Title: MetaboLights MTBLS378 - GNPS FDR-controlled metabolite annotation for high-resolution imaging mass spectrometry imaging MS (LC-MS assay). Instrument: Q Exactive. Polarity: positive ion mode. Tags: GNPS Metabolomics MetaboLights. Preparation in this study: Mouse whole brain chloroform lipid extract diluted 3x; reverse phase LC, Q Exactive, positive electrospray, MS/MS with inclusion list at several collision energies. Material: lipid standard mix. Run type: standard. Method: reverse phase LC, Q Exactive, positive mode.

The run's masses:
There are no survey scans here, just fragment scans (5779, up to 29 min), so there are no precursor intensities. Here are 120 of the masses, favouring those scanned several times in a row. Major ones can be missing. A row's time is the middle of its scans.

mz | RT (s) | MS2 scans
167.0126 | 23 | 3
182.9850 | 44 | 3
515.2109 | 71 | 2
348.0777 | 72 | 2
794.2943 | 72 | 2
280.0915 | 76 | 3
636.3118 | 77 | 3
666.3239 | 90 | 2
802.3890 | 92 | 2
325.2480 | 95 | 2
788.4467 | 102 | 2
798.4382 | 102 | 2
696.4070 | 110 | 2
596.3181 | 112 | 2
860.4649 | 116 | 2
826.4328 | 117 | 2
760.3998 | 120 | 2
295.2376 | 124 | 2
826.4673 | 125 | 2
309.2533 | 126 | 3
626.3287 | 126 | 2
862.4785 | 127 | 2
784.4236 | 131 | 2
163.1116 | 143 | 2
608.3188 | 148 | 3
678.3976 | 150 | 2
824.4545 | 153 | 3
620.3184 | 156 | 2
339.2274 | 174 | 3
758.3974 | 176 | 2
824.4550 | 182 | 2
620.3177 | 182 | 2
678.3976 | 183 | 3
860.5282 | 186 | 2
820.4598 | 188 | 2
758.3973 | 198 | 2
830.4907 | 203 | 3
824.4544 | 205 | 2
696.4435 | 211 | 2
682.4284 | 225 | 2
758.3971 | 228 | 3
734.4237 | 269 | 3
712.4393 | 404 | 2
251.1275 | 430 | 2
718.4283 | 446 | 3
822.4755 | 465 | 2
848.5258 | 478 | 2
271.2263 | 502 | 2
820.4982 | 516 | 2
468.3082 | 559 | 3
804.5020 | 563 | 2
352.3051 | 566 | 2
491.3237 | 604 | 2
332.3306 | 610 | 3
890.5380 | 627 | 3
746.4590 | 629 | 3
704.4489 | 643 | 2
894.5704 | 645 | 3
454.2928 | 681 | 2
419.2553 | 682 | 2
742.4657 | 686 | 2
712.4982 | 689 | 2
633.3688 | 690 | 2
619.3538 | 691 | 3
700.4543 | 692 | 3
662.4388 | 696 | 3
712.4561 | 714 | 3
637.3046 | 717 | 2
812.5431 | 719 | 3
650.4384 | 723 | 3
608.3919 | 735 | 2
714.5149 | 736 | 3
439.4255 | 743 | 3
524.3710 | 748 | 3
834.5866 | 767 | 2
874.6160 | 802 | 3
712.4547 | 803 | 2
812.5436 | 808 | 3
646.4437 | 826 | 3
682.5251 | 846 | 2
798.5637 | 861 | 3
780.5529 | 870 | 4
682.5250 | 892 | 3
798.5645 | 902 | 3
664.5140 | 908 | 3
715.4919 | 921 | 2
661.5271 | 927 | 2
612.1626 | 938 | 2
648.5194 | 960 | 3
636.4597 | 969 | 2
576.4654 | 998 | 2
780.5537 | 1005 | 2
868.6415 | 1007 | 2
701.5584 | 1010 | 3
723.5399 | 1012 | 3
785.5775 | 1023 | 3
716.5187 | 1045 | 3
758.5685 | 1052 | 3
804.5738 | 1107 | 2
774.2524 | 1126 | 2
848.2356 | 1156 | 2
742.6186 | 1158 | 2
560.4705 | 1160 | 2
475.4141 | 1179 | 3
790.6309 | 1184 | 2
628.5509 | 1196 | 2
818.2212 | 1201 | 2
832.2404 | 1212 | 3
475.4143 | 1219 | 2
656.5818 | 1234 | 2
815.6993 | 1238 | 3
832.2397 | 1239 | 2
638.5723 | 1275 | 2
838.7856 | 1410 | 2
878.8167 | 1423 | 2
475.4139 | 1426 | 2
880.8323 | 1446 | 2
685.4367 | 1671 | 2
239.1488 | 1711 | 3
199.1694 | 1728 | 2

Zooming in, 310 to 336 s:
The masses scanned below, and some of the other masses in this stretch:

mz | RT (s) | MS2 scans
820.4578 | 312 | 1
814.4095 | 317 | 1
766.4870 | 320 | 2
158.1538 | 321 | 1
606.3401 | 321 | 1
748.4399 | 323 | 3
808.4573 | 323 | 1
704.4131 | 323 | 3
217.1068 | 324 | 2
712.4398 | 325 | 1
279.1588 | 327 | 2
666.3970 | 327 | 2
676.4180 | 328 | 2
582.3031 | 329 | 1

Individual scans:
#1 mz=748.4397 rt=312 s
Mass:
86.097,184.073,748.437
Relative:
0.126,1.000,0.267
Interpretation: Fragments with one fitting formula: 86.097 C5H12N+. Candidate ion formulas, none certain: C37H67NO12P+ 0.86. The first would be C37H66NO12P as [M+H]+.

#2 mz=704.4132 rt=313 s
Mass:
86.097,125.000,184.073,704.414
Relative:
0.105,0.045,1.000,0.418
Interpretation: Tentative composition C35H63NO11P+.
Peak formulas, by exact mass: 86.097: C5H12N+; 704.414: precursor

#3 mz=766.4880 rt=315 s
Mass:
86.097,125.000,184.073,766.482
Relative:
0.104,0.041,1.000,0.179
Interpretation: Tentative composition C38H73NO12P+. Confidence 0.66.
Structure candidates, most likely first: CCCCCCCCCCOC(=O)CCCC(=O)OCC(COP(=O)([O-])OCC[N+](C)(C)C)OC(=O)CCCC(=O)OCCCCCCCCCC as [M+H]+ 0.17; CCCCCCCOC(=O)CCCCCCC(=O)OCC(COP(=O)(O)OCC[N+](C)(C)C)OC(=O)CCCCCCC(=O)OCCCCCCC as [M]+ 0.09; none of these 0.74
Peak formulas, by exact mass: 86.097: C5H12N+; 766.482: precursor

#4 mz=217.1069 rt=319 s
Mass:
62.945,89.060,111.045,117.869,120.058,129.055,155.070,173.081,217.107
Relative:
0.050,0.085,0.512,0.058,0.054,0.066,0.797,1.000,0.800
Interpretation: Tentatively Lactone G (AA-DEG), O=C1CCCCC(=O)OCCOCCO1 (C10H16O5, [M+H]+). This scan alone may not settle the call. Confidence 0.63.
Structure candidates, most likely first: Lactone G (AA-DEG), O=C1CCCCC(=O)OCCOCCO1 as [M+H]+ 0.63; bis(2-hydroxyethyl) hexanedioate, O=C(CCCCC(=O)OCCO)OCCO as [M+H-H2O]+ 0.06; 6-[2-(2-hydroxyethoxy)ethoxy]-6-oxohexanoic acid, O=C(O)CCCCC(=O)OCCOCCO as [M+H-H2O]+ 0.05; none of these 0.26
Peak formulas, by exact mass: 89.060: C4H9O2+; 111.045: C6H7O2+; 129.055: C6H9O3+ loss of C4H8O2; 155.070: C8H11O3+ loss of C2H6O2; 173.081: C8H13O4+ loss of C2H4O; 217.107: precursor

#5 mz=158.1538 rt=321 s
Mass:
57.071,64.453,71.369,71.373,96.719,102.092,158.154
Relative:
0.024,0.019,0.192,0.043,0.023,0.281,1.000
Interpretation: C9H20NO+; most likely C9H19NO as [M+H]+. No structure assigned. Confidence 0.98.
Peak formulas, by exact mass: 57.071: C4H9+; 102.092: C5H12NO+ loss of C4H8; 158.154: precursor

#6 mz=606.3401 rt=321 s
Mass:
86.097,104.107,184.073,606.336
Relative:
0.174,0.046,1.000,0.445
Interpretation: Tentative composition C29H53NO10P+. Confidence 0.67.
Peak formulas, by exact mass: 86.097: C5H12N+; 104.107: C5H14NO+; 606.336: precursor

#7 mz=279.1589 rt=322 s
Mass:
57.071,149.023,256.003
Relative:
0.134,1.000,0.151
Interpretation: [M+H]+ of C16H22O4; a weak lead is Dibutyl phthalate, CCCCOC(=O)c1ccccc1C(=O)OCCCC or something close to it. Confidence 0.52. Likely class: Benzene and substituted derivatives.
Structure candidates for C16H22O4 [M+H]+, most likely first: Dibutyl phthalate, CCCCOC(=O)c1ccccc1C(=O)OCCCC 0.41; Diisobutyl phthalate, CC(C)COC(=O)c1ccccc1C(=O)OCC(C)C 0.15; MEHP, CCCCC(CC)COC(=O)c1ccccc1C(=O)O 0.06; Octyl hydrogen phthalate, CCCCCCCCOC(=O)c1ccccc1C(=O)O 0.04; none of these 0.34
Peak formulas, by exact mass: 57.071: C4H9+; 149.023: C8H5O3+

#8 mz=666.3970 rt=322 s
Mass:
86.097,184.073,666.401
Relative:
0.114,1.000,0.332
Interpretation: A weak lead: PC 24:2;O3, C32H60NO11P, [M+H]+. Confidence 0.60.
Peak formulas, by exact mass: 86.097: C5H12N+; 666.401: precursor

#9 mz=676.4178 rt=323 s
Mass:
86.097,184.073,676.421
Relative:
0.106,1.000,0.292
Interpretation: Probably PC 26:3;O2, C34H62NO10P, as [M+H]+. Confidence 0.86.
Peak formulas, by exact mass: 86.097: C5H12N+; 676.421: precursor

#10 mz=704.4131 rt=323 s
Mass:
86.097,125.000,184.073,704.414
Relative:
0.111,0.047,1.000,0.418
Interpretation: Tentative composition C35H63NO11P+.
Peak formulas, by exact mass: 86.097: C5H12N+; 704.414: precursor

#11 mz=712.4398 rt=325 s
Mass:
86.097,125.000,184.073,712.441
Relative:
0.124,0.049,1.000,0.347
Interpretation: Fragments with one fitting formula: 86.097 C5H12N+. Candidate ion formulas, none certain: C39H63NNaO9+ 0.17.

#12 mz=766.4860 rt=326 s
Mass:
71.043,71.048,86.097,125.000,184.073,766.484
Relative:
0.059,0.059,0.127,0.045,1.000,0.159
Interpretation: Tentative composition C38H73NO12P+. Confidence 0.66.
Structure candidates, most likely first: CCCCCCCCCCOC(=O)CCCC(=O)OCC(COP(=O)([O-])OCC[N+](C)(C)C)OC(=O)CCCC(=O)OCCCCCCCCCC as [M+H]+ 0.17; CCCCCCCOC(=O)CCCCCCC(=O)OCC(COP(=O)(O)OCC[N+](C)(C)C)OC(=O)CCCCCCC(=O)OCCCCCCC as [M]+ 0.09; none of these 0.74
Peak formulas, by exact mass: 86.097: C5H12N+; 766.484: precursor

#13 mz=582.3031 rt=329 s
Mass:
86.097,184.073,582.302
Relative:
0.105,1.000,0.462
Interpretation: Fragments with one fitting formula: 86.097 C5H12N+. Candidate ion formulas, none certain: C31H45NNaO8+ 0.46.

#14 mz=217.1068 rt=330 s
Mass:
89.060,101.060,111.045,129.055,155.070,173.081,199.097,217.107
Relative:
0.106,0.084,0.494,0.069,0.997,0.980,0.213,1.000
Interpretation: Tentatively Lactone G (AA-DEG), O=C1CCCCC(=O)OCCOCCO1 (C10H16O5, [M+H]+). This scan alone may not settle the call. Confidence 0.58.
Structure candidates for C10H16O5 [M+H]+, most likely first: Lactone G (AA-DEG), O=C1CCCCC(=O)OCCOCCO1 0.58; none of these 0.42
Peak formulas, by exact mass: 89.060: C4H9O2+; 101.060: C5H9O2+; 111.045: C6H7O2+; 129.055: C6H9O3+ loss of C4H8O2; 155.070: C8H11O3+ loss of C2H6O2; 173.081: C8H13O4+ loss of C2H4O; 199.097: C10H15O4+ loss of H2O; 217.107: precursor

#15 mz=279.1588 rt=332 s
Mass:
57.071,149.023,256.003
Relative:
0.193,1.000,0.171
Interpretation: C16H23O4+; most likely C16H22O4 as [M+H]+. No structure assigned. Confidence 0.97. Likely class: Benzene and substituted derivatives.
Peak formulas, by exact mass: 57.071: C4H9+; 149.023: C8H5O3+

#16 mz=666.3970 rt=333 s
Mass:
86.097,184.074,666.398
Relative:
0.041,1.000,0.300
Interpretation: Probably PC 24:2;O3, C32H60NO11P, as [M+H]+. Confidence 0.85.
Peak formulas, by exact mass: 86.097: C5H12N+; 666.398: precursor

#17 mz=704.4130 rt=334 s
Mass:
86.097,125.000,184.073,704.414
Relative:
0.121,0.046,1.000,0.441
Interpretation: Tentative composition C35H63NO11P+.
Peak formulas, by exact mass: 86.097: C5H12N+; 704.414: precursor

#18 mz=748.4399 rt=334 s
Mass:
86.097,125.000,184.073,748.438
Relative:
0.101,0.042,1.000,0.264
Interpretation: Fragments with one fitting formula: 86.097 C5H12N+. Candidate ion formulas, none certain: C37H67NO12P+ 0.48; C42H63NNaO9+ 0.18.

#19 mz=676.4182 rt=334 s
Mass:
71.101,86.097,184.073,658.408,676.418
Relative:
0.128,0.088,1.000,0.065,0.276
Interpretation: Probably PC 26:3;O2, C34H62NO10P, as [M+H]+. Confidence 0.84.
Peak formulas, by exact mass: 86.097: C5H12N+; 676.418: precursor

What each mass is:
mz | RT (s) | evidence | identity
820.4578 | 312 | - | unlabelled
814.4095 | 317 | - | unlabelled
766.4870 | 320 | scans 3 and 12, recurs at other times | tentatively C38H73NO12P+ (perhaps background, or a peak's tail)
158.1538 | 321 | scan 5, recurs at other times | probably C9H19NO [M+H]+ (perhaps background, or a peak's tail)
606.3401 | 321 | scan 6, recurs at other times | tentatively C29H53NO10P+ (perhaps background, or a peak's tail)
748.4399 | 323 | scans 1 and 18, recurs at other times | unlabelled (perhaps background, or a peak's tail)
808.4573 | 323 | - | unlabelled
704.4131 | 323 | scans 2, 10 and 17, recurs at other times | tentatively C35H63NO11P+ (perhaps background, or a peak's tail)
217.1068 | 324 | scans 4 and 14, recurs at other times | tentatively Lactone G (AA-DEG), C10H16O5 [M+H]+, usually a lab contaminant (perhaps background, or a peak's tail)
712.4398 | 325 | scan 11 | unlabelled
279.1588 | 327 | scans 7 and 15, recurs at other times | tentatively Dibutyl phthalate or an isomer, C16H22O4 [M+H]+, usually a lab contaminant (perhaps background, or a peak's tail)
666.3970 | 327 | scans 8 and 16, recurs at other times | likely PC 24:2;O3, C32H60NO11P [M+H]+ (perhaps background, or a peak's tail)
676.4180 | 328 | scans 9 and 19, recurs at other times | likely PC 26:3;O2, C34H62NO10P [M+H]+ (perhaps background, or a peak's tail)
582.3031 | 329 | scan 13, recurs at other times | unlabelled (perhaps background, or a peak's tail)